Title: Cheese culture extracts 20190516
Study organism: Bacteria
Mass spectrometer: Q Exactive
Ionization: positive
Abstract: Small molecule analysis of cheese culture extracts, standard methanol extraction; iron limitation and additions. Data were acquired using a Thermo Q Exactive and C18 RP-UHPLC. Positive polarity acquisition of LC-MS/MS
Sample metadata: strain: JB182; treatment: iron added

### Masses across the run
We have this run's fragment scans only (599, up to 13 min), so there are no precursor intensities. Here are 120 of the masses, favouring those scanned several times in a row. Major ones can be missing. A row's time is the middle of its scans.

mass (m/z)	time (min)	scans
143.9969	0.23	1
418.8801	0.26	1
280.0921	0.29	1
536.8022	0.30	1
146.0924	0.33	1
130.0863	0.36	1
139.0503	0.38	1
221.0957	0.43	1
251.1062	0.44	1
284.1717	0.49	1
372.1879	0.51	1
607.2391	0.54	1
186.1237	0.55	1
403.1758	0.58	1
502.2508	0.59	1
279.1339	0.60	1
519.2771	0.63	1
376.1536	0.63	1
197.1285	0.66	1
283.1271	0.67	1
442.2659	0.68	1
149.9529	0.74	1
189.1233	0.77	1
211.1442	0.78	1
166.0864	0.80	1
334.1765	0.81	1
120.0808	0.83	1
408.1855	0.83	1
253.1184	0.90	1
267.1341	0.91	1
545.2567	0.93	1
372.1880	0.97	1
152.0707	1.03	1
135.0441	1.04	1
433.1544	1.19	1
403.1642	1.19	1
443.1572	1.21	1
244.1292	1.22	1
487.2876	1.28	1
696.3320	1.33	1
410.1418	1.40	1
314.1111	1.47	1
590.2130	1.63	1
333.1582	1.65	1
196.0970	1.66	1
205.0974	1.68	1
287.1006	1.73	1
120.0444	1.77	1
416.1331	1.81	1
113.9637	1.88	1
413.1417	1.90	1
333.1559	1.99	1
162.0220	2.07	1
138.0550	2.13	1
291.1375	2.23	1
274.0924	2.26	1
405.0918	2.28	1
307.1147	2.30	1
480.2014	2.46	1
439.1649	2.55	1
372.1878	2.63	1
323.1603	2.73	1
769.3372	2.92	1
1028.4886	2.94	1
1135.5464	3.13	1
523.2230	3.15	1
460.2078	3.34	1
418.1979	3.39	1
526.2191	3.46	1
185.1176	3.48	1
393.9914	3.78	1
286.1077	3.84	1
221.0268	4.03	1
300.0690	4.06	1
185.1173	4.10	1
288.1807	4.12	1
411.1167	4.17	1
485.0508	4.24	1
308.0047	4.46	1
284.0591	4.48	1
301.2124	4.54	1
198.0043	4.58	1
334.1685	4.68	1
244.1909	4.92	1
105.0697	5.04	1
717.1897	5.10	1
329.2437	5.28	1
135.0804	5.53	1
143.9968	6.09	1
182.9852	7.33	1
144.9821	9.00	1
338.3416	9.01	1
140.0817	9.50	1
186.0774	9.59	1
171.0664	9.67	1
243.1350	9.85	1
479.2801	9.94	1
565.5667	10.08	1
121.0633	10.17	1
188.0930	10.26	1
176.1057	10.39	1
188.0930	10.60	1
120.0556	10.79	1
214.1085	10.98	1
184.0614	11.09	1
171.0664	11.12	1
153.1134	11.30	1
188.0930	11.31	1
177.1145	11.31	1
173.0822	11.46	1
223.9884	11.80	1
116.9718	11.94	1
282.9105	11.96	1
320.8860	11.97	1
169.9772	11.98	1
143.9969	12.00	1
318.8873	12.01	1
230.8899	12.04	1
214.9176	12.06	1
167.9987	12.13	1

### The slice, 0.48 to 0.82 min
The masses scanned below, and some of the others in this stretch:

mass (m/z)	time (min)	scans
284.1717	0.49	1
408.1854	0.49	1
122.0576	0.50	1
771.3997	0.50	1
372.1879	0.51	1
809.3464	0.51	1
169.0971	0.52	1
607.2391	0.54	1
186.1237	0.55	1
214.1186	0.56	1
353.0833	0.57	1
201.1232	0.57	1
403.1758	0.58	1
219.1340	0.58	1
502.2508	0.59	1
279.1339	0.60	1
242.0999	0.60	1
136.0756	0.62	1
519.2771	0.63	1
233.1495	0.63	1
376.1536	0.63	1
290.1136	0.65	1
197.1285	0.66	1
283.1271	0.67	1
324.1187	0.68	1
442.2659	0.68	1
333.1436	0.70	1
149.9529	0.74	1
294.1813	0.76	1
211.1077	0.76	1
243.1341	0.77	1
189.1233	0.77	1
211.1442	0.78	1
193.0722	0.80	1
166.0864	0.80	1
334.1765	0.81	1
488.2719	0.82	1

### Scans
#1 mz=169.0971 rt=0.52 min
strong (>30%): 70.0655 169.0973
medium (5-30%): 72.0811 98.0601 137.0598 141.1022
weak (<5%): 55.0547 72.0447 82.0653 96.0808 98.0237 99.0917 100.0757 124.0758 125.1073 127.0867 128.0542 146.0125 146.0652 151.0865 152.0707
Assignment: Tentatively Cyclo(-Ala-Pro), CC1N=C(O)C2CCCN2C1=O (C8H12N2O2, [M+H]+).
Assigned peaks:
70.0655: C4H8N+
72.0447: C3H6NO+
72.0811: C4H10N+
82.0653: C5H8N+
96.0808: C6H10N+
98.0237: C4H4NO2+
98.0601: C5H8NO+
99.0917: C5H11N2+
124.0758: C7H10NO+
127.0867: C6H11N2O+
141.1022: C7H13N2O+
152.0707: C8H10NO2+
169.0973: C8H13N2O2+ (precursor)
Structure candidates for C8H12N2O2 [M+H]+, most likely first:
Cyclo(-Ala-Pro), CC1N=C(O)C2CCCN2C1=O 0.68
not listed 0.32

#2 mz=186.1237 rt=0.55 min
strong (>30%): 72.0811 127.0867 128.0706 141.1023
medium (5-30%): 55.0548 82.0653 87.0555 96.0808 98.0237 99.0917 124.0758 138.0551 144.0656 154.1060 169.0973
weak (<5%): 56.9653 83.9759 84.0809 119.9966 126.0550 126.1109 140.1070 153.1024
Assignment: Appears at about the same time as scan 1, and together they fit one molecule, C8H12N2O2, as [M+H]+ there and [M+NH4]+ here. The ion is then C8H16N3O2+.
Assigned peaks:
55.0548: C4H7+
72.0811: C4H10N+
82.0653: C5H8N+
87.0555: C3H7N2O+
96.0808: C6H10N+
98.0237: C4H4NO2+
99.0917: C5H11N2+
124.0758: C7H10NO+
127.0867: C6H11N2O+
128.0706: C6H10NO2+
141.1023: C7H13N2O+
169.0973: C8H13N2O2+

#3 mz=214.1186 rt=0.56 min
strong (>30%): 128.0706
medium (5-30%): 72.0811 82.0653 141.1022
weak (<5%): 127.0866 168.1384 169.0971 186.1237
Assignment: Tentative composition C9H16N3O3+. Likely class: Carboxylic acids and derivatives.
Assigned peaks:
72.0811: C4H10N+
82.0653: C5H8N+
127.0866: C6H11N2O+
128.0706: C6H10NO2+
141.1022: C7H13N2O+
186.1237: C8H16N3O2+

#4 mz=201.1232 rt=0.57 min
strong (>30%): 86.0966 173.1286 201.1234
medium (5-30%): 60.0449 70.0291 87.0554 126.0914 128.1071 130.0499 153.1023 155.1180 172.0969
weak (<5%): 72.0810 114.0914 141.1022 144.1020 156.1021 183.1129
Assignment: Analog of Ser-Ile (CCC(C)C(NC(=O)C(N)CO)C(=O)O); mass difference -18.0106, -H2O. Ion formula C9H17N2O3+. The scaffold is a hypothesis.
Assigned peaks:
60.0449: C2H6NO+
70.0291: C3H4NO+
72.0810: C4H10N+
86.0966: C5H12N+
87.0554: C3H7N2O+
114.0914: C6H12NO+
126.0914: C7H12NO+
128.1071: C7H14NO+
130.0499: C5H8NO3+
144.1020: C7H14NO2+
155.1180: C8H15N2O+
172.0969: C8H14NO3+
173.1286: C8H17N2O2+
183.1129: C9H15N2O2+
201.1234: C9H17N2O3+ (precursor)

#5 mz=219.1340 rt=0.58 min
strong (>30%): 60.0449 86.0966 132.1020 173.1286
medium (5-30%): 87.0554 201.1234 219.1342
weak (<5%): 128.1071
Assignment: [M+H]+ of Serylleucine (C9H18N2O4); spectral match. CC(C)CC(NC(=O)C(N)CO)C(=O)O A positional isomer or stereoisomer could give the same spectrum. Belongs to Carboxylic acids and derivatives.
Assigned peaks:
60.0449: C2H6NO+
86.0966: C5H12N+
87.0554: C3H7N2O+
128.1071: C7H14NO+
132.1020: C6H14NO2+
173.1286: C8H17N2O2+
201.1234: C9H17N2O3+
219.1342: C9H19N2O4+ (precursor)

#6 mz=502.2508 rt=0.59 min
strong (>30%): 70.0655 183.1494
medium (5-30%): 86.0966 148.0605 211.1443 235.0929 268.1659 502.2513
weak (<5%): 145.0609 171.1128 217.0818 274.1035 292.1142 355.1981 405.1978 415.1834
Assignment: C21H36N5O9+; most likely C21H35N5O9 as [M+H]+. No structure assigned. Likely class: Polypeptides.
Assigned peaks:
70.0655: C4H8N+
86.0966: C5H12N+
148.0605: C5H10NO4+
183.1494: C10H19N2O+
211.1443: C11H19N2O2+
217.0818: C8H13N2O5+
235.0929: C8H15N2O6+
268.1659: C13H22N3O3+
274.1035: C10H16N3O6+
502.2513: C21H36N5O9+ (precursor)
Structure candidates for C21H35N5O9 [M+H]+, most likely first:
CCC(C)C(NC(=O)C1CCCN1)C(=O)NCC(=O)NC(CO)C(=O)NC(CCC(=O)O)C(=O)O (in silico) 0.07
CC(C)CC(NC(=O)C1CCCN1)C(=O)NCC(=O)NC(CO)C(=O)NC(CCC(=O)O)C(=O)O (in silico) 0.03
not listed 0.90

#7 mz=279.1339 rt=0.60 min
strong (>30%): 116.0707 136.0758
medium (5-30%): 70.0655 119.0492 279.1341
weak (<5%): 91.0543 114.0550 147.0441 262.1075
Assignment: [M+H]+ of tyrosyl-proline (C14H18N2O4); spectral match. NC(Cc1ccc(O)cc1)C(=O)N1CCCC1C(=O)O.
Assigned peaks:
70.0655: C4H8N+ pyrrolinium (proline/pyrrolidine immonium)
91.0543: C7H7+ benzyl/tropylium
114.0550: C5H8NO2+
116.0707: C5H10NO2+
119.0492: C8H7O+
136.0758: C8H10NO+ tyrosine immonium
147.0441: C9H7O2+
262.1075: C14H16NO4+
279.1341: C14H19N2O4+ (precursor)

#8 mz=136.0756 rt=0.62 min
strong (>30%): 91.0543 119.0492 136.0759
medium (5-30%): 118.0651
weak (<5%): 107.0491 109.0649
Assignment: Ion formula C8H10NO+; adduct and structure open.
Assigned peaks:
91.0543: C7H7+
118.0651: C8H8N+
119.0492: C8H7O+
136.0759: C8H10NO+ (precursor)

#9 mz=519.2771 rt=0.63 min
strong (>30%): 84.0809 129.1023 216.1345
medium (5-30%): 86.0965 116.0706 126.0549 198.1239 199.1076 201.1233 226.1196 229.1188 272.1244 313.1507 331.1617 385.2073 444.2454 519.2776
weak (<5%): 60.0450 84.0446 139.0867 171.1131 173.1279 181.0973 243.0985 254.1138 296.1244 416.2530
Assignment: C21H39N6O9+; most likely C21H38N6O9 as [M+H]+. No structure assigned. Likely class: Polypeptides.
Assigned peaks:
84.0809: C5H10N+
86.0965: C5H12N+
116.0706: C5H10NO2+
126.0549: C6H8NO2+
129.1023: C6H13N2O+
139.0867: C7H11N2O+
171.1131: C8H15N2O2+
173.1279: C8H17N2O2+
198.1239: C9H16N3O2+
199.1076: C9H15N2O3+
201.1233: C9H17N2O3+
216.1345: C9H18N3O3+
226.1196: C10H16N3O3+
229.1188: C10H17N2O4+
272.1244: C11H18N3O5+
331.1617: C13H23N4O6+
385.2073: C17H29N4O6+
444.2454: C19H34N5O7+
519.2776: C21H39N6O9+ (precursor)

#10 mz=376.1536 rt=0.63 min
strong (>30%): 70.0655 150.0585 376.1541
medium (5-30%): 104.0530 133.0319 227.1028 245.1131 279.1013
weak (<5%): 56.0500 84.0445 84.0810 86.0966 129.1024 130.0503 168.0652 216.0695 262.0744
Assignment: C15H26N3O6S+; most likely C15H25N3O6S as [M+H]+. No structure assigned. Likely class: Carboxylic acids and derivatives.
Assigned peaks:
70.0655: C4H8N+
104.0530: C4H10NS+
133.0319: C5H9O2S+
150.0585: C5H12NO2S+
216.0695: C9H14NO3S+
227.1028: C10H15N2O4+
245.1131: C10H17N2O5+
279.1013: C10H19N2O5S+
376.1541: C15H26N3O6S+ (precursor)
Structure candidates for C15H25N3O6S [M+H]+, most likely first:
CSCCC(NC(=O)CCC(NC(=O)C1CCCN1)C(=O)O)C(=O)O (in silico) 0.21
not listed 0.79

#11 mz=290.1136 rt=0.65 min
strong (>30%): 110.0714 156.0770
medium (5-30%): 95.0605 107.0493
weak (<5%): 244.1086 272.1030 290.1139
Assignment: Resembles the [M+H]+ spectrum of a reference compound (O=C(CCc1ccccc1)NC(Cc1cnc[nH]1)C(=O)O, m/z 288.1343); the precursor differs by +O -CH2. Ion C14H16N3O4+, neutral C14H15N3O4.
Assigned peaks:
95.0605: C5H7N2+
107.0493: C7H7O+
110.0714: C5H8N3+
156.0770: C6H10N3O2+
244.1086: C13H14N3O2+
272.1030: C14H14N3O3+
290.1139: C14H16N3O4+ (precursor)

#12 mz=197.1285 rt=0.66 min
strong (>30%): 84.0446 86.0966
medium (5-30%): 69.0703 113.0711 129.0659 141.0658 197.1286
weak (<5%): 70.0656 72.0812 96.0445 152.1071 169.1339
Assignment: Ion formula C10H17N2O2+; adduct and structure open.
Assigned peaks:
69.0703: C5H9+
84.0446: C4H6NO+
86.0966: C5H12N+
113.0711: C5H9N2O+
129.0659: C5H9N2O2+
141.0658: C6H9N2O2+
152.1071: C9H14NO+
197.1286: C10H17N2O2+ (precursor)

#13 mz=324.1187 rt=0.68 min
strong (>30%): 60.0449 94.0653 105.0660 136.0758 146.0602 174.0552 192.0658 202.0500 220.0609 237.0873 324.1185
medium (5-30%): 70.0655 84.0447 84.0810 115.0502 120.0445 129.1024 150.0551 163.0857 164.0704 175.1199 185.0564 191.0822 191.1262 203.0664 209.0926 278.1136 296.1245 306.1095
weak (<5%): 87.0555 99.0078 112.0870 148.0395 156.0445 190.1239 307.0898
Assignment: C14H18N3O6+; most likely C14H17N3O6 as [M+H]+. No structure assigned. Likely class: Carboxylic acids and derivatives.
Assigned peaks:
60.0449: C2H6NO+
70.0655: C4H8N+
84.0447: C4H6NO+
84.0810: C5H10N+
94.0653: C6H8N+
105.0660: C3H9N2O2+
115.0502: C4H7N2O2+
120.0445: C7H6NO+
129.1024: C6H13N2O+
136.0758: C8H10NO+
146.0602: C9H8NO+
150.0551: C8H8NO2+
164.0704: C9H10NO2+
174.0552: C10H8NO2+
185.0564: C7H9N2O4+
191.0822: C10H11N2O2+
192.0658: C10H10NO3+
202.0500: C11H8NO3+
203.0664: C7H11N2O5+
209.0926: C10H13N2O3+
220.0609: C11H10NO4+
237.0873: C11H13N2O4+
278.1136: C13H16N3O4+
296.1245: C13H18N3O5+
306.1095: C14H16N3O5+
324.1185: C14H18N3O6+ (precursor)
Structure candidates for C14H17N3O6 [M+H]+, most likely first:
NC(CO)C(=O)NC(CC(=O)c1ccccc1NC=O)C(=O)O (in silico) 0.16
Nc1ccccc1C(=O)CC(NC(=O)C(N)CC(=O)O)C(=O)O (in silico) 0.03
not listed 0.81

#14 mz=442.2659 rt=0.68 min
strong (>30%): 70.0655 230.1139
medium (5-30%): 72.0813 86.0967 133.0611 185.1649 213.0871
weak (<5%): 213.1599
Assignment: C20H36N5O6+; most likely C20H35N5O6 as [M+H]+. No structure assigned.
Assigned peaks:
70.0655: C4H8N+
72.0813: C4H10N+
86.0967: C5H12N+
133.0611: C4H9N2O3+
185.1649: C10H21N2O+
213.0871: C9H13N2O4+
230.1139: C9H16N3O4+
Structure candidates for C20H35N5O6 [M+H]+, most likely first:
CC(C)CC(N)C(=O)NC(C(=O)N1CCCC1C(=O)NC(CC(N)=O)C(=O)O)C(C)C (in silico) 0.07
CCC(C)C(N)C(=O)NC(C(=O)N1CCCC1C(=O)NC(CC(N)=O)C(=O)O)C(C)C (in silico) 0.04
not listed 0.89

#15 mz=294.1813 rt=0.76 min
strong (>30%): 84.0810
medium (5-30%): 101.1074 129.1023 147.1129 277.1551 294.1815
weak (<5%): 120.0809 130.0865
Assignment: Tentatively Lysylphenylalanine, NCCCCC(N)C(=O)NC(Cc1ccccc1)C(=O)O or a related isomer (C15H23N3O3, [M+H]+).
Assigned peaks:
84.0810: C5H10N+
101.1074: C5H13N2+
120.0809: C8H10N+
129.1023: C6H13N2O+
147.1129: C6H15N2O2+
277.1551: C15H21N2O3+
294.1815: C15H24N3O3+ (precursor)

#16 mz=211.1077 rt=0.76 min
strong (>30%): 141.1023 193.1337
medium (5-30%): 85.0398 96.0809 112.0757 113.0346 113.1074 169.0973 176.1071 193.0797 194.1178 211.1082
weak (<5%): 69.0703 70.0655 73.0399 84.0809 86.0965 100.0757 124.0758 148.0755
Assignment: Ion formula C10H15N2O3+; adduct and structure open.
Assigned peaks:
69.0703: C5H9+
73.0399: C2H5N2O+
85.0398: C3H5N2O+
96.0809: C6H10N+
112.0757: C6H10NO+
113.0346: C4H5N2O2+
113.1074: C6H13N2+
141.1023: C7H13N2O+
169.0973: C8H13N2O2+
211.1082: C10H15N2O3+ (precursor)
Structure candidates for C10H14N2O3 [M+H]+, most likely first:
1-acetyl-3-(2-methylpropylidene)piperazine-2,5-dione, CC(=O)N1CC(=O)NC(=CC(C)C)C1=O 0.15
not listed 0.85

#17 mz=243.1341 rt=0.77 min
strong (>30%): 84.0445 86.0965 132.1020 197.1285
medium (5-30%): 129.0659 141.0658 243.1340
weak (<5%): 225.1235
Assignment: Level 3: related to the [M+H]+ ion of Pyroglutamylvaline, CC(C)C(NC(=O)C1CCC(=O)N1)C(=O)O, with +CH2 (+14.0157 Da). Formula C11H18N2O4, [M+H]+. Most simply one more CH2 (methylated form or homolog), position undetermined. The link is tentative.
Assigned peaks:
84.0445: C4H6NO+
86.0965: C5H12N+
129.0659: C5H9N2O2+
132.1020: C6H14NO2+
197.1285: C10H17N2O2+
225.1235: C11H17N2O3+
243.1340: C11H19N2O4+ (precursor)

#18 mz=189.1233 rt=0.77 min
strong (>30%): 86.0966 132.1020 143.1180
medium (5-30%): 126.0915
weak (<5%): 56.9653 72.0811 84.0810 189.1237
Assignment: C8H17N2O3+; most likely C8H16N2O3 as [M+H]+. No structure assigned.
Assigned peaks:
84.0810: C5H10N+
86.0966: C5H12N+
126.0915: C7H12NO+
132.1020: C6H14NO2+
143.1180: C7H15N2O+
189.1237: C8H17N2O3+ (precursor)
Structure candidates for C8H16N2O3 [M+H]+, most likely first:
Gly-Ile, CCC(C)C(NC(=O)CN)C(=O)O 0.15
Gly-Leu, CC(C)CC(NC(=O)CN)C(=O)O 0.12
not listed 0.73

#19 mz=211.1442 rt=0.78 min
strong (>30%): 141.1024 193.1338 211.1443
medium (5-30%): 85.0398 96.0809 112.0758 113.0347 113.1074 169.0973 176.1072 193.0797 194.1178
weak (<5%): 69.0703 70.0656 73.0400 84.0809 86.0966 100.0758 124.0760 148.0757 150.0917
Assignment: C11H19N2O2+; most likely C11H18N2O2 as [M+H]+. No structure assigned.
Assigned peaks:
69.0703: C5H9+
73.0400: C2H5N2O+
84.0809: C5H10N+
85.0398: C3H5N2O+
96.0809: C6H10N+
100.0758: C5H10NO+
112.0758: C6H10NO+
113.0347: C4H5N2O2+
113.1074: C6H13N2+
141.1024: C7H13N2O+
148.0757: C9H10NO+
169.0973: C8H13N2O2+
176.1072: C11H14NO+
193.1338: C11H17N2O+
194.1178: C11H16NO2+
211.1443: C11H19N2O2+ (precursor)

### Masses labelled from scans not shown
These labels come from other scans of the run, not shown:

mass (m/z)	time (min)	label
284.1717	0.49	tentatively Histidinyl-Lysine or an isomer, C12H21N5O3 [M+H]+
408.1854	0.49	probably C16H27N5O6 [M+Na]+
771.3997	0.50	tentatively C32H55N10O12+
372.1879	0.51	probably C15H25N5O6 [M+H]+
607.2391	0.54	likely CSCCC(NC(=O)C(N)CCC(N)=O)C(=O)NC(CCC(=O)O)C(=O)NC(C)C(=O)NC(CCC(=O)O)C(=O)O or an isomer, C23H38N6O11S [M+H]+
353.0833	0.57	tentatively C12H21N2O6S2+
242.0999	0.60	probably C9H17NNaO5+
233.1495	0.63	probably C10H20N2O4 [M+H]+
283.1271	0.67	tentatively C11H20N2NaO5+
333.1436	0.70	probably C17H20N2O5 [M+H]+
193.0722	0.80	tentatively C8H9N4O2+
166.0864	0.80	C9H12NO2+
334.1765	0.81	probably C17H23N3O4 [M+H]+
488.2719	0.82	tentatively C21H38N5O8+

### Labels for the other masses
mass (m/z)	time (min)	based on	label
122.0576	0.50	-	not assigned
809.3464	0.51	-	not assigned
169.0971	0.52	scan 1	tentatively Cyclo(-Ala-Pro), C8H12N2O2 [M+H]+
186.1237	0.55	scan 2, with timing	probably [M+NH4]+ of the molecule that gives 169.0971 (tentatively Cyclo(-Ala-Pro))
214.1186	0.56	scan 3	tentatively C9H16N3O3+
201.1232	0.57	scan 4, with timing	probably [M+H-H2O]+ of the molecule that gives 219.1340 (putatively Serylleucine or an isomer)
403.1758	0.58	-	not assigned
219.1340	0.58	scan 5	putatively Serylleucine or an isomer, C9H18N2O4 [M+H]+
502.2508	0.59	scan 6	probably C21H35N5O9 [M+H]+
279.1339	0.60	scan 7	putatively tyrosyl-proline, C14H18N2O4 [M+H]+
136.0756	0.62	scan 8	C8H10NO+
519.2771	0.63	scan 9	probably C21H38N6O9 [M+H]+
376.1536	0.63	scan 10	probably C15H25N3O6S [M+H]+
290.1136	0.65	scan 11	probably C14H15N3O4 [M+H]+
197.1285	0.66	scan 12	C10H17N2O2+
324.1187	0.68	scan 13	probably C14H17N3O6 [M+H]+
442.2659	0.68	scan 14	probably C20H35N5O6 [M+H]+
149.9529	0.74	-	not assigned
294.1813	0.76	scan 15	tentatively Lysylphenylalanine or an isomer, C15H23N3O3 [M+H]+
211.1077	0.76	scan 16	C10H15N2O3+
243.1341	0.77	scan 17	probably C11H18N2O4 [M+H]+
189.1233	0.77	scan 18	probably C8H16N2O3 [M+H]+
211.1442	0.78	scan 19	probably C11H18N2O2 [M+H]+

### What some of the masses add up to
- At 0.52 min, 2 masses probably come from one molecule, tentatively Cyclo(-Ala-Pro) (C8H12N2O2): 169.0971 [M+H]+ and 186.1237 [M+NH4]+.
- At 0.58 min, 2 masses probably come from one molecule, putatively Serylleucine or an isomer (C9H18N2O4): 219.1340 [M+H]+ and 201.1232 [M+H-H2O]+.